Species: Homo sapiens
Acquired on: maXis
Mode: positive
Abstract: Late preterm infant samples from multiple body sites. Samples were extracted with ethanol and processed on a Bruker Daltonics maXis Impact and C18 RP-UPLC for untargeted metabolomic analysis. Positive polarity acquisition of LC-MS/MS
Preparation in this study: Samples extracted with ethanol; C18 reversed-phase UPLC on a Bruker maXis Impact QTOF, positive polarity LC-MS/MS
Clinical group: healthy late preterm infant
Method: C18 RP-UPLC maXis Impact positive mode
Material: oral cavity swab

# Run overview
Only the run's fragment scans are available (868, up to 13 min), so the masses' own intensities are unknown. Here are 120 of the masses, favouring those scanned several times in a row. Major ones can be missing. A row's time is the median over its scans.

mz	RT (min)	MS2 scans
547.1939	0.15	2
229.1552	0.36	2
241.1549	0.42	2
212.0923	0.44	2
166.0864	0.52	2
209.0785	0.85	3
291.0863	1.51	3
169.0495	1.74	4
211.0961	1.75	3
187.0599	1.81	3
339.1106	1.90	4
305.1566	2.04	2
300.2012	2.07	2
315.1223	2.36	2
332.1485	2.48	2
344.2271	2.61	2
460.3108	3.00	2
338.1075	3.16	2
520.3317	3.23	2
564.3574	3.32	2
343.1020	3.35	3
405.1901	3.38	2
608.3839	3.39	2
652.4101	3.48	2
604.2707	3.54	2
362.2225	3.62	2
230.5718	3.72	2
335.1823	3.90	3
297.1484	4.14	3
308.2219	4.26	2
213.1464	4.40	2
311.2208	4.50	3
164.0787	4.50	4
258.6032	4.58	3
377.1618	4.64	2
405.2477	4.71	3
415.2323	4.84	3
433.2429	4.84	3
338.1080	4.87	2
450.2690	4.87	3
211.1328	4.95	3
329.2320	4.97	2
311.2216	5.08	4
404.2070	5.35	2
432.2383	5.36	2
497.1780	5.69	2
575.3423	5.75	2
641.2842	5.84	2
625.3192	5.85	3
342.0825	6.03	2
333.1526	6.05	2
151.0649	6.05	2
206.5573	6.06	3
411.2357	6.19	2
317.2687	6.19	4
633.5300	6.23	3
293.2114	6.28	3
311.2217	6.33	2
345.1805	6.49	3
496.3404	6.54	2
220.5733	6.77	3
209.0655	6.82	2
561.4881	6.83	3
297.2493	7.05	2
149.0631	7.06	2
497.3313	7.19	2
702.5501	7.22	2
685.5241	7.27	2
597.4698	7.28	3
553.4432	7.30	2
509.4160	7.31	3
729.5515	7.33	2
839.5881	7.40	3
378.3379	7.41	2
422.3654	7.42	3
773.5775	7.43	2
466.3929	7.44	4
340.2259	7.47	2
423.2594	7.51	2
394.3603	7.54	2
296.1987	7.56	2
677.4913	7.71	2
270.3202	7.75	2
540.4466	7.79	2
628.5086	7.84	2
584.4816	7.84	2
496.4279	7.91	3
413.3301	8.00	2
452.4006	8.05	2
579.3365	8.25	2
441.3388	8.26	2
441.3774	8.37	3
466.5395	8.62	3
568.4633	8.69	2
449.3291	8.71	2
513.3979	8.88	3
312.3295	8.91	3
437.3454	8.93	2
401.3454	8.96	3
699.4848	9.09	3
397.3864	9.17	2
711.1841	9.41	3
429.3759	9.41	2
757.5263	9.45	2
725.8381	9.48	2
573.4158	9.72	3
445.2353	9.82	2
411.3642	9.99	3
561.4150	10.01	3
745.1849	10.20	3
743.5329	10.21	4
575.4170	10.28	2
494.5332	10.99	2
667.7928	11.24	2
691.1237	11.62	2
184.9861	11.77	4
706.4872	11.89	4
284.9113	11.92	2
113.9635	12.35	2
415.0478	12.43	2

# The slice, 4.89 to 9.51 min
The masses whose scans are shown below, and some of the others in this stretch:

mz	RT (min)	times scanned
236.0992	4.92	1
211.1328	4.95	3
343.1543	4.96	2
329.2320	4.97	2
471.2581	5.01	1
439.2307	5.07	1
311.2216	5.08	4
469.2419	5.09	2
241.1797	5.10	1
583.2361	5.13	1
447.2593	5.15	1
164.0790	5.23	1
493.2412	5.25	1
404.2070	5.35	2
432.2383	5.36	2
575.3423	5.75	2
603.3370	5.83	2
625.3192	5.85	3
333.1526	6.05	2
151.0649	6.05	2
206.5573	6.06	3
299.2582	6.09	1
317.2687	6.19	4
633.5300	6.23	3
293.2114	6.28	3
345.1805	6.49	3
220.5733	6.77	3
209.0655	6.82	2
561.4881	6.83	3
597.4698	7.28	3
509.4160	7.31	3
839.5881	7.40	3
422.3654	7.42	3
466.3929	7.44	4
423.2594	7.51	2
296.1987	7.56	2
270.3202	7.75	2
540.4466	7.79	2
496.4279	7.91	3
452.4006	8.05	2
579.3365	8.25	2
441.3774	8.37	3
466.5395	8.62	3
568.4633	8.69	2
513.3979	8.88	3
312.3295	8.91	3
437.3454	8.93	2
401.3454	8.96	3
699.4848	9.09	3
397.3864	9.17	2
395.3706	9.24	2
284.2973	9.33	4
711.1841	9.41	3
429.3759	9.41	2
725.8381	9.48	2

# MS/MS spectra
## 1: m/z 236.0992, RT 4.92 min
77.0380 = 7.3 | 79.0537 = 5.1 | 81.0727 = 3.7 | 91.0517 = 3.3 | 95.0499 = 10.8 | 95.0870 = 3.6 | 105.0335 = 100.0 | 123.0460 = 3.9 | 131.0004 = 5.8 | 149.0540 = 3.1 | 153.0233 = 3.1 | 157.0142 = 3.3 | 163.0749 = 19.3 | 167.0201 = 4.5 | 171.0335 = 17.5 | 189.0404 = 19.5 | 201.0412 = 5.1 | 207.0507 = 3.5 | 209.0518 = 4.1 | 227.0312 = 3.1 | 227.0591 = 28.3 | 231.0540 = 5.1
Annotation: Fragments with one fitting formula: 79.0537 C6H7+.

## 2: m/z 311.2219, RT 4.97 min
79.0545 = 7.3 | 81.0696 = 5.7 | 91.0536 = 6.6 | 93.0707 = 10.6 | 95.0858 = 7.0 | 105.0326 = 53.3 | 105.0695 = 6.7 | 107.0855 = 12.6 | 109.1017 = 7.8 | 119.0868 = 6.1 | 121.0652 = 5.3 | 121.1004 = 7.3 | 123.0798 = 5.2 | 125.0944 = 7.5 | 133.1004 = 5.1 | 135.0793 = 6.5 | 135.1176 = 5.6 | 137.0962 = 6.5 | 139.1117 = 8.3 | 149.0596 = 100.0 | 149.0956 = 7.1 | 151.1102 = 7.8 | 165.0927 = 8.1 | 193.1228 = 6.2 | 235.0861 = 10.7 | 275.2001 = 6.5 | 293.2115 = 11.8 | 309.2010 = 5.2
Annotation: Composition C18H31O4+; not identified further. Confidence 0.99.
Peak formulas, by exact mass: 79.0545: C6H7+; 81.0696: C6H9+; 91.0536: C7H7+; 93.0707: C7H9+; 95.0858: C7H11+; 105.0326: C7H5O+; 105.0695: C8H9+; 107.0855: C8H11+; 109.1017: C8H13+; 121.0652: C8H9O+; 121.1004: C9H13+; 123.0798: C8H11O+; 133.1004: C10H13+; 135.0793: C9H11O+; 135.1176: C10H15+; 137.0962: C9H13O+; 139.1117: C9H15O+; 149.0596: C9H9O2+; 149.0956: C10H13O+; 193.1228: C12H17O2+; 275.2001: C18H27O2+; 293.2115: C18H29O3+

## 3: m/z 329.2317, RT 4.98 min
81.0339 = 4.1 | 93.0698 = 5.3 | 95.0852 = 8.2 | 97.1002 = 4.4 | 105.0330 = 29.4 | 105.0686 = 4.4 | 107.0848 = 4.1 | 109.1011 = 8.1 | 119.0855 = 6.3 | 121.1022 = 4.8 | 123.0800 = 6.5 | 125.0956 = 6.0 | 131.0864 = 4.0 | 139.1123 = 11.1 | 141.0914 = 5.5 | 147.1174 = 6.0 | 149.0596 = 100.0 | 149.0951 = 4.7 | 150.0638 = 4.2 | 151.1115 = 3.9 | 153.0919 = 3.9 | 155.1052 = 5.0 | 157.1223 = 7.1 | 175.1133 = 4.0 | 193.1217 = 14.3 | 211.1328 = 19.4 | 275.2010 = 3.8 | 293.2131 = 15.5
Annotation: Tentatively the lipid FA 18:2;O3 (C18H32O5, [M+H]+). Confidence 0.58.
Peak formulas, by exact mass: 81.0339: C5H5O+; 93.0698: C7H9+; 95.0852: C7H11+; 97.1002: C7H13+; 105.0330: C7H5O+; 105.0686: C8H9+; 107.0848: C8H11+; 109.1011: C8H13+; 119.0855: C9H11+; 121.1022: C9H13+; 123.0800: C8H11O+; 125.0956: C8H13O+; 131.0864: C10H11+; 139.1123: C9H15O+; 141.0914: C8H13O2+; 147.1174: C11H15+; 149.0596: C9H9O2+; 149.0951: C10H13O+; 157.1223: C9H17O2+; 211.1328: C12H19O3+; 293.2131: C18H29O3+

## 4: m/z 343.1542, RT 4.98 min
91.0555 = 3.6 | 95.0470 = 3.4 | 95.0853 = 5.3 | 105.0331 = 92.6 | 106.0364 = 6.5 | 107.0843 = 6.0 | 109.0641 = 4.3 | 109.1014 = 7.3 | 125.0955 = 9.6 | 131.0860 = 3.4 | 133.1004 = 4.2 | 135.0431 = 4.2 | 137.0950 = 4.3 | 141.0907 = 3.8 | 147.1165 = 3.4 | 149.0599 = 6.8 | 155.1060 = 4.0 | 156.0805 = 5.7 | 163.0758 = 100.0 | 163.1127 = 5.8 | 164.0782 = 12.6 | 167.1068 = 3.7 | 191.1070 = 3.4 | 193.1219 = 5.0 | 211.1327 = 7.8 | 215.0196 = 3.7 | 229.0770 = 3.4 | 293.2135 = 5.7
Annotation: Tentatively Di(propylene glycol) dibenzoate, CC(COCC(C)OC(=O)c1ccccc1)OC(=O)c1ccccc1 (C20H22O5, [M+H]+). Confidence 0.55. Class: Benzene and substituted derivatives.
Candidates for C20H22O5 [M+H]+, with the chance of each: Di(propylene glycol) dibenzoate, CC(COCC(C)OC(=O)c1ccccc1)OC(=O)c1ccccc1: 0.55; 2-(2-benzoyloxypropoxy)propyl benzoate, CC(COC(=O)c1ccccc1)OCC(C)OC(=O)c1ccccc1: 0.11; 3-(3-benzoyloxypropoxy)propyl benzoate, O=C(OCCCOCCCOC(=O)c1ccccc1)c1ccccc1: 0.10; 2-(1-benzoyloxypropan-2-yloxy)propyl benzoate, CC(COC(=O)c1ccccc1)OC(C)COC(=O)c1ccccc1: 0.09; other: 0.15
Peak formulas, by exact mass: 95.0853: C7H11+; 105.0331: C7H5O+; 107.0843: C8H11+; 109.0641: C7H9O+; 109.1014: C8H13+; 125.0955: C8H13O+; 133.1004: C10H13+; 135.0431: C8H7O2+; 137.0950: C9H13O+; 149.0599: C9H9O2+; 163.0758: C10H11O2+; 163.1127: C11H15O+; 193.1219: C12H17O2+; 211.1327: C12H19O3+

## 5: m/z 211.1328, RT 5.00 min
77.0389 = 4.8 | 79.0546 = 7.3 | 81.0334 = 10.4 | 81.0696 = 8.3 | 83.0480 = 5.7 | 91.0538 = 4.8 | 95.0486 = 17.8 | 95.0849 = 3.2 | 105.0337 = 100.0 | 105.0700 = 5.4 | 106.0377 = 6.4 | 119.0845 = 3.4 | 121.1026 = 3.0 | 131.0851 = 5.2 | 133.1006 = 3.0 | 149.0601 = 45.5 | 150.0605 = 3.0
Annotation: Ion C12H19O3+, likely [M+H]+ of C12H18O3; structure open. Confidence 0.85.
Peak formulas, by exact mass: 77.0389: C6H5+; 79.0546: C6H7+; 81.0334: C5H5O+; 81.0696: C6H9+; 83.0480: C5H7O+; 91.0538: C7H7+; 95.0486: C6H7O+; 105.0337: C7H5O+; 105.0700: C8H9+; 131.0851: C10H11+; 149.0601: C9H9O2+

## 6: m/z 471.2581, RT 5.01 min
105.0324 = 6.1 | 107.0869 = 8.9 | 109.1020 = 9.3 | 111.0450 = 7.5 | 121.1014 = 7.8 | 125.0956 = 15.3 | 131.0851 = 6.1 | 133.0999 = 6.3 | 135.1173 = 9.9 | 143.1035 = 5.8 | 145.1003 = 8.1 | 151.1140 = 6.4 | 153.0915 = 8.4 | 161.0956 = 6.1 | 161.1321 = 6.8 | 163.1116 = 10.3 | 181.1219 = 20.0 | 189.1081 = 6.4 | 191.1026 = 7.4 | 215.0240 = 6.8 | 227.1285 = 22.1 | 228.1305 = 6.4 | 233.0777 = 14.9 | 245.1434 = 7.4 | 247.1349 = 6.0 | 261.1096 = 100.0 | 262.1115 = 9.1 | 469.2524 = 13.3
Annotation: Ion formula probably C24H39O9+. The call may need more than this one scan. Much of the strong signal is not assigned to this ion.

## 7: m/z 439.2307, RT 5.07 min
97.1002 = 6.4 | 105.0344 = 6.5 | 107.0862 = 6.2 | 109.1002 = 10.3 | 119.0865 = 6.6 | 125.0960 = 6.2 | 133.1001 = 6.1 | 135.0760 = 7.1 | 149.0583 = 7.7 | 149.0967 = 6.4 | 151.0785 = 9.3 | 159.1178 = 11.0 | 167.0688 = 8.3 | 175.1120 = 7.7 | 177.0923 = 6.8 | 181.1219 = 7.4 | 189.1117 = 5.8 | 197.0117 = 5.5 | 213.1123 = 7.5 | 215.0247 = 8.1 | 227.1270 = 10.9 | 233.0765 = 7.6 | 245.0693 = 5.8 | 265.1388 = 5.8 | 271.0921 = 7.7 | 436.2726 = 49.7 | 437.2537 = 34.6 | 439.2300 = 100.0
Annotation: Fragments with one fitting formula: 159.1178 C12H15+, 149.0967 C10H13O+, 119.0865 C9H11+, 107.0862 C8H11+, 97.1002 C7H13+.

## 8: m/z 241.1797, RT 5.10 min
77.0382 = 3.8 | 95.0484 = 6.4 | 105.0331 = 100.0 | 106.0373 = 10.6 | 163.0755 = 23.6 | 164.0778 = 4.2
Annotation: Tentative formulas, best first: C14H25O3+ 0.60. Under C14H25O3+: fragments: 105.0331 C7H5O+, 95.0484 C6H7O+.

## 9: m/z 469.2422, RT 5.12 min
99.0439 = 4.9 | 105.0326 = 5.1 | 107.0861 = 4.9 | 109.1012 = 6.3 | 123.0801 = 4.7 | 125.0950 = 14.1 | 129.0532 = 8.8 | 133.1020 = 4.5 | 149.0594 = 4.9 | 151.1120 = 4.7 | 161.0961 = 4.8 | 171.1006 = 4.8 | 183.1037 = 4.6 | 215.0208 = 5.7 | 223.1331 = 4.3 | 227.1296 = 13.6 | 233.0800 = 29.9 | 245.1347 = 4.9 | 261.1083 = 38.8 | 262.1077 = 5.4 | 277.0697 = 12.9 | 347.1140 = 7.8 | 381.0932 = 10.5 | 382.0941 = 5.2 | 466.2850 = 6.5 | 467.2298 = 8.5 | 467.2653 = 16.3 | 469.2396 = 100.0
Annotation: Ion formula probably C22H38NaO9+.
Peak formulas, by exact mass: 99.0439: C5H7O2+; 105.0326: C7H5O+; 107.0861: C8H11+; 109.1012: C8H13+; 123.0801: C8H11O+; 125.0950: C8H13O+; 129.0532: C4H10NaO3+; 133.1020: C10H13+; 149.0594: C9H9O2+; 151.1120: C10H15O+; 161.0961: C11H13O+; 171.1006: C9H15O3+; 223.1331: C13H19O3+; 245.1347: C10H22NaO5+; 261.1083: C13H18NaO4+; 469.2396: precursor

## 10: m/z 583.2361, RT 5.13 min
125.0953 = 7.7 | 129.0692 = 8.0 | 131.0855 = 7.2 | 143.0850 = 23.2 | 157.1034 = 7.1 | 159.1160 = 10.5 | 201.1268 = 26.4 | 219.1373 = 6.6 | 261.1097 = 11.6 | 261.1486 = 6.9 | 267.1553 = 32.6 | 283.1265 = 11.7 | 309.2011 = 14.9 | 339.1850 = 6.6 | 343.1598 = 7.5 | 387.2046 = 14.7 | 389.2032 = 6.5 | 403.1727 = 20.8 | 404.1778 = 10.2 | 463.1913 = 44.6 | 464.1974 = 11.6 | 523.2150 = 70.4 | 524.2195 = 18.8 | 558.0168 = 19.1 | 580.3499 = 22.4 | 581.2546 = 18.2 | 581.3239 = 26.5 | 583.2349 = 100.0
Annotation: Ion formula probably C26H40NaO13+. This scan alone may not settle the call. Confidence 0.76.
Peak formulas, by exact mass: 125.0953: C8H13O+; 129.0692: C10H9+; 131.0855: C10H11+; 143.0850: C11H11+; 159.1160: C12H15+; 201.1268: C14H17O+; 219.1373: C14H19O2+; 261.1097: C13H18NaO4+; 261.1486: C16H21O3+; 267.1553: C13H24NaO4+; 309.2011: C16H30NaO4+; 343.1598: C13H27O10+; 389.2032: C15H33O11+; 403.1727: C20H28NaO7+; 463.1913: C22H32NaO9+; 523.2150: C24H36NaO11+; 583.2349: precursor

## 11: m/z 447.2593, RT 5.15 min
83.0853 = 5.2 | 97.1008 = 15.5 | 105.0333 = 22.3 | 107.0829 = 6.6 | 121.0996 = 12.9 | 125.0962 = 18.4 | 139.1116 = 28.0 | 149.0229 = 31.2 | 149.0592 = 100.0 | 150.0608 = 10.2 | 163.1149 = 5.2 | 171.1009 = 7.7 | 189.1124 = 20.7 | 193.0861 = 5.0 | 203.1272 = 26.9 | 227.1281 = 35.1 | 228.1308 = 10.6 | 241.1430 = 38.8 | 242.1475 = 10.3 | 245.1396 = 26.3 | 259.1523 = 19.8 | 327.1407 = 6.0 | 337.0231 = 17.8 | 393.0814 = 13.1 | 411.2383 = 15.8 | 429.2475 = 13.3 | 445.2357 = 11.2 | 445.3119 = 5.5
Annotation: Ion formula probably C22H39O9+.
Peak formulas, by exact mass: 83.0853: C6H11+; 97.1008: C7H13+; 105.0333: C7H5O+; 125.0962: C8H13O+; 139.1116: C9H15O+; 149.0229: C8H5O3+; 149.0592: C9H9O2+; 171.1009: C9H15O3+; 189.1124: C9H17O4+; 193.0861: C11H13O3+; 203.1272: C10H19O4+; 227.1281: C12H19O4+; 241.1430: C13H21O4+; 245.1396: C12H21O5+; 259.1523: C13H23O5+; 411.2383: C22H35O7+; 429.2475: C22H37O8+

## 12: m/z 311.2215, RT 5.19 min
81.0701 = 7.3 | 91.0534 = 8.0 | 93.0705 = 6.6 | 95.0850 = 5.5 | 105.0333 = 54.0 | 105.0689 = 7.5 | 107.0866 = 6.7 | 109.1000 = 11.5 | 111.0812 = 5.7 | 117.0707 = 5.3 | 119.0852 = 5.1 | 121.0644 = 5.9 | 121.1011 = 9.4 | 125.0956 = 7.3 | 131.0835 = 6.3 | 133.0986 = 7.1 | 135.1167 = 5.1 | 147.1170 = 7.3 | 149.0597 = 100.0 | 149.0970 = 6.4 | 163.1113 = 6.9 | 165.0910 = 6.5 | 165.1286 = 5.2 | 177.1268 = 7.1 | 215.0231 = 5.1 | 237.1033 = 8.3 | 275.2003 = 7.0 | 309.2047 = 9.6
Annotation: Ion C18H31O4+, likely [M+H]+ of C18H30O4; structure open. Confidence 0.74.
Candidates for C18H30O4 [M+H]+, with the chance of each: Sterebin A, CC(=O)C=CC1C(C)(O)C(O)C(O)C2C(C)(C)CCCC21C: 0.26; other: 0.74
Peak formulas, by exact mass: 81.0701: C6H9+; 91.0534: C7H7+; 93.0705: C7H9+; 95.0850: C7H11+; 105.0333: C7H5O+; 105.0689: C8H9+; 107.0866: C8H11+; 109.1000: C8H13+; 111.0812: C7H11O+; 117.0707: C9H9+; 119.0852: C9H11+; 121.0644: C8H9O+; 121.1011: C9H13+; 125.0956: C8H13O+; 135.1167: C10H15+; 147.1170: C11H15+; 149.0597: C9H9O2+; 149.0970: C10H13O+; 163.1113: C11H15O+; 165.0910: C10H13O2+; 177.1268: C12H17O+; 275.2003: C18H27O2+

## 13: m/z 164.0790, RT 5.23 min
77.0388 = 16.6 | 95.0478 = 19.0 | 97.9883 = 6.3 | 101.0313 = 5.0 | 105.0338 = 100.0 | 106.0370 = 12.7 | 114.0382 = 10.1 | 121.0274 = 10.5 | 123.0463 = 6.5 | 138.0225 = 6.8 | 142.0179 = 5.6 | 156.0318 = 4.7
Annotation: Ion formula probably C10H11O2+. The selected precursor is its M+1 isotope peak. Confidence 0.86.

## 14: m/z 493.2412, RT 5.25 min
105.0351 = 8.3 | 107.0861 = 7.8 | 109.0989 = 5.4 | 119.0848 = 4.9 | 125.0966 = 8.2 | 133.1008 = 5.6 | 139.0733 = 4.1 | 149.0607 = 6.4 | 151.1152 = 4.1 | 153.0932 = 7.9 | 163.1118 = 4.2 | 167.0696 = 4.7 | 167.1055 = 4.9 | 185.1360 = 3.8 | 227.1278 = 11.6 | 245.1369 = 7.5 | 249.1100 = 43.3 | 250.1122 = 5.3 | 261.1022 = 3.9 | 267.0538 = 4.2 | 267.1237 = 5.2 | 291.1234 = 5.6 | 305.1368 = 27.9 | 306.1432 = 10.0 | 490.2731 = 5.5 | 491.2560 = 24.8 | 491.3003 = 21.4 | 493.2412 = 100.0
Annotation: Ion C24H38NaO9+, likely [M+Na]+ of C24H38O9; structure open. This scan alone may not settle the call. Confidence 0.79.
Peak formulas, by exact mass: 107.0861: C8H11+; 119.0848: C9H11+; 125.0966: C8H13O+; 133.1008: C10H13+; 139.0733: C6H12NaO2+; 149.0607: C9H9O2+; 163.1118: C11H15O+; 167.0696: C9H11O3+; 167.1055: C10H15O2+; 227.1278: C12H19O4+; 249.1100: C12H18NaO4+; 267.1237: C14H19O5+; 291.1234: C16H19O5+; 306.1432: C15H23NaO5+•; 493.2412: precursor

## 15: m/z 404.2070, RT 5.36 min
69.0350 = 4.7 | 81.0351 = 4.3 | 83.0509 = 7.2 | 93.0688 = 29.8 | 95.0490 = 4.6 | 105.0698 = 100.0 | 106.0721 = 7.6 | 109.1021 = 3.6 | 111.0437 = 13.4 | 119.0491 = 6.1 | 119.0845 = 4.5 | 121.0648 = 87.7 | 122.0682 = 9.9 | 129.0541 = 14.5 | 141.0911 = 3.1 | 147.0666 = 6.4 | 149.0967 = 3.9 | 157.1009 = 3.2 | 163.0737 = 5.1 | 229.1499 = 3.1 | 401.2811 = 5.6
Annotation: Ion C22H30NO6+, likely [M+NH4]+ of C22H26O6; structure open. Confidence 0.94.
Candidates for C22H26O6 [M+NH4]+, with the chance of each: Cc1ccc(C2OC3COC(c4ccc(C)cc4)OC3C(C(O)CO)O2)cc1: 0.47; Cc1ccc(C2OCC(C(O)C(O)C3COC(c4ccc(C)cc4)O3)O2)cc1: 0.09; Cc1ccccc1C1OC2COC(c3ccccc3C)OC2C(C(O)CO)O1: 0.04; Cc1ccc(C2OCC(C3OC(c4ccc(C)cc4)OC3C(O)CO)O2)cc1: 0.03; other: 0.37
Peak formulas, by exact mass: 93.0688: C7H9+; 95.0490: C6H7O+; 105.0698: C8H9+; 111.0437: C6H7O2+; 119.0491: C8H7O+; 119.0845: C9H11+; 121.0648: C8H9O+; 129.0541: C6H9O3+

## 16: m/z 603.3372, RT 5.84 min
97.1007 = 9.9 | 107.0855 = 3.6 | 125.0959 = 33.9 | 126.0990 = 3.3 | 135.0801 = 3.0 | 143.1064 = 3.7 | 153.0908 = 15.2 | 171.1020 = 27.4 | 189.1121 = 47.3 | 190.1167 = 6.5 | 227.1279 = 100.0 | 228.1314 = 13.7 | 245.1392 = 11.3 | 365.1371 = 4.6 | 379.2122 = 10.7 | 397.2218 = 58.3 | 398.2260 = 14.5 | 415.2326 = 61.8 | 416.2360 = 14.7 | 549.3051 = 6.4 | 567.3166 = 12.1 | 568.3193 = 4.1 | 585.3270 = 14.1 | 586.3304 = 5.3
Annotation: Ion formula probably C30H51O12+.
Peak formulas, by exact mass: 97.1007: C7H13+; 125.0959: C8H13O+; 153.0908: C9H13O2+; 171.1020: C9H15O3+; 189.1121: C9H17O4+; 227.1279: C12H19O4+; 245.1392: C12H21O5+; 379.2122: C21H31O6+; 397.2218: C21H33O7+; 415.2326: C21H35O8+; 549.3051: C30H45O9+; 567.3166: C30H47O10+; 585.3270: C30H49O11+

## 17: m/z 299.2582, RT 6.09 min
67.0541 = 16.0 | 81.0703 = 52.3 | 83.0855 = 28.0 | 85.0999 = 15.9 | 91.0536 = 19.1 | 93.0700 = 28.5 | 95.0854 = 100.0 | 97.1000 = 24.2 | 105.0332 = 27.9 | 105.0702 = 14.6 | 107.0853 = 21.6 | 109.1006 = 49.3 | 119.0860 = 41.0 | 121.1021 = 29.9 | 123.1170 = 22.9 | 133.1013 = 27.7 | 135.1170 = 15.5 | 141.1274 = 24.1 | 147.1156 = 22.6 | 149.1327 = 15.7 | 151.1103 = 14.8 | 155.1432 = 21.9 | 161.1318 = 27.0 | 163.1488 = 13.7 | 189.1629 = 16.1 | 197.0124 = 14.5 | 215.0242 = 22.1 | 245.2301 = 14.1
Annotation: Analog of FA 18:2; mass difference +18.0106, +H2O. That gives C18H35O3+. Probably water added: a hydrated form, or a less dehydrated ion of the same compound; the site is not known. The scaffold is a hypothesis.
Peak formulas, by exact mass: 67.0541: C5H7+; 81.0703: C6H9+; 83.0855: C6H11+; 91.0536: C7H7+; 93.0700: C7H9+; 95.0854: C7H11+; 97.1000: C7H13+; 105.0702: C8H9+; 107.0853: C8H11+; 109.1006: C8H13+; 119.0860: C9H11+; 121.1021: C9H13+; 123.1170: C9H15+; 133.1013: C10H13+; 135.1170: C10H15+; 141.1274: C9H17O+; 147.1156: C11H15+; 149.1327: C11H17+; 155.1432: C10H19O+; 161.1318: C12H17+; 163.1488: C12H19+

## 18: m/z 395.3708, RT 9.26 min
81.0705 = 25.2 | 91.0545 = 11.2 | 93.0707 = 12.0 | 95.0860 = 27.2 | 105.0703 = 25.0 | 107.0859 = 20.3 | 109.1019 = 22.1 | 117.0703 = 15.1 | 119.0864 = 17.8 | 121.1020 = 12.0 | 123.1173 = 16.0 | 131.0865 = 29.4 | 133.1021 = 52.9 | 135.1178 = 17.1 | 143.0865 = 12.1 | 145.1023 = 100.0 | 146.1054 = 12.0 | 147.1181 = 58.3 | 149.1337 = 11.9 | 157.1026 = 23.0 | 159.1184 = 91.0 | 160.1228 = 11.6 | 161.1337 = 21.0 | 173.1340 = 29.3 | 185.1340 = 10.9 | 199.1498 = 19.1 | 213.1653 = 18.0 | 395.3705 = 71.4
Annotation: Fragments with one fitting formula: 145.1023 C11H13+, 143.0865 C11H11+, 135.1178 C10H15+, 133.1021 C10H13+, 131.0865 C10H11+, 123.1173 C9H15+, 121.1020 C9H13+, 119.0864 C9H11+, 117.0703 C9H9+, 109.1019 C8H13+, 107.0859 C8H11+, 105.0703 C8H9+, 95.0860 C7H11+, 93.0707 C7H9+, 91.0545 C7H7+, 81.0705 C6H9+.

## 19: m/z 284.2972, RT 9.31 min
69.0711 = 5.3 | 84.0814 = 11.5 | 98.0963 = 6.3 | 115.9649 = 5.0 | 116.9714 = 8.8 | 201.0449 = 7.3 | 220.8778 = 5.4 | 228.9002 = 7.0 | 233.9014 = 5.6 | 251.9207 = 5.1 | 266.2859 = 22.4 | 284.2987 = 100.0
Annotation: Neutral losses: H2O to 266.2859. Fragments with one fitting formula: 84.0814 C5H10N+, 69.0711 C5H9+. Possible markers: 84.0814 (lysine or pipecolate immonium).

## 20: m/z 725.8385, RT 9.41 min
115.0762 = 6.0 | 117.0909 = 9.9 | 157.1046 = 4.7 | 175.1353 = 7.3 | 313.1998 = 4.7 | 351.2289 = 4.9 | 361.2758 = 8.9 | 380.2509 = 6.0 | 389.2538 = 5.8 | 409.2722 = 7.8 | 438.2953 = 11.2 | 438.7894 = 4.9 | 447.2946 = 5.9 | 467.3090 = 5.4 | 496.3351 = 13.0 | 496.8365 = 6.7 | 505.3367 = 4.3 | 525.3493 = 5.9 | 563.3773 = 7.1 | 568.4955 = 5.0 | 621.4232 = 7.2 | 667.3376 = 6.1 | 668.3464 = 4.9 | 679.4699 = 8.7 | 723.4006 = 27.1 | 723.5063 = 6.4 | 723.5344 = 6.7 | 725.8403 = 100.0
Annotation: Fragments with one fitting formula: 115.0762 C6H11O2+.

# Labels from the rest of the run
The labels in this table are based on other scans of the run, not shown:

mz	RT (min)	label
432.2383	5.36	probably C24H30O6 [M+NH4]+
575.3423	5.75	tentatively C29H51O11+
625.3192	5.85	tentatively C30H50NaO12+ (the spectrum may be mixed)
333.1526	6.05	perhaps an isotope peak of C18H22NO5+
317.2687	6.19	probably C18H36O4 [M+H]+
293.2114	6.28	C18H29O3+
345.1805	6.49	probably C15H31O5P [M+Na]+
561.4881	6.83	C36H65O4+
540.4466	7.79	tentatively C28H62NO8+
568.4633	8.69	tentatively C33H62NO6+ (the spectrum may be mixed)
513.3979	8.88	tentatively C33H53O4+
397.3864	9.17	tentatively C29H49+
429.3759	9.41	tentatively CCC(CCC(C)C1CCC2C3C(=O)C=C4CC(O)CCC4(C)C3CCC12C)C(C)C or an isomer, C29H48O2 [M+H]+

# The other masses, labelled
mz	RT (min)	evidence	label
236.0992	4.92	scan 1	unassigned
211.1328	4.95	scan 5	probably C12H18O3 [M+H]+
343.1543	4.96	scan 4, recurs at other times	tentatively Di(propylene glycol) dibenzoate, C20H22O5 [M+H]+, usually a lab contaminant (perhaps background, or a peak's tail)
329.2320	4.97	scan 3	tentatively FA 18:2;O3, C18H32O5 [M+H]+
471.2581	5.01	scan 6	tentatively C24H39O9+ (the spectrum may be mixed)
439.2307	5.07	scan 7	unassigned
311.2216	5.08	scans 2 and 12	probably C18H30O4 [M+H]+
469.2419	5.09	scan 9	tentatively C22H38NaO9+
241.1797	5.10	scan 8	unassigned
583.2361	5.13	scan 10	tentatively C26H40NaO13+
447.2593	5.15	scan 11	tentatively C22H39O9+
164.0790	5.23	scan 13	perhaps an isotope peak of C10H11O2+
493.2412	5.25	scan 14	probably C24H38O9 [M+Na]+
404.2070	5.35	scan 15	probably C22H26O6 [M+NH4]+
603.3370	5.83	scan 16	tentatively C30H51O12+
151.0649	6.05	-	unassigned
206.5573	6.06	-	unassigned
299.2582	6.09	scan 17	C18H35O3+
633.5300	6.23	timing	probably [2M+H]+ of the molecule that gives 317.2687 (C18H36O4)
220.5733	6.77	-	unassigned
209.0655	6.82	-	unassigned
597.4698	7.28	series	probably an ethoxylated polymer, one of a series 44.026 Da apart in neutral mass
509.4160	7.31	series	probably an ethoxylated polymer, one of a series 44.026 Da apart in neutral mass
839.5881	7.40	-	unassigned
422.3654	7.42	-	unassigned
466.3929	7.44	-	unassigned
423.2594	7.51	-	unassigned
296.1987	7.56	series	probably an ethoxylated polymer, one of a series 44.026 Da apart in neutral mass
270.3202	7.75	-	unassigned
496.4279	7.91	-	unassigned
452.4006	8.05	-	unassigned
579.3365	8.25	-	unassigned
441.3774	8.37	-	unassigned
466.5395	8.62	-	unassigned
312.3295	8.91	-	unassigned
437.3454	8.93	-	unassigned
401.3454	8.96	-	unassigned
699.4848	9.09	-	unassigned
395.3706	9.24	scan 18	unassigned
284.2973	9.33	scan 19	unassigned
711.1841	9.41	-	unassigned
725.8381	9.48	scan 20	unassigned

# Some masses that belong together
- At 6.19 min, 2 masses probably come from one molecule, C18H36O4: 317.2687 [M+H]+ and 633.5300 [2M+H]+.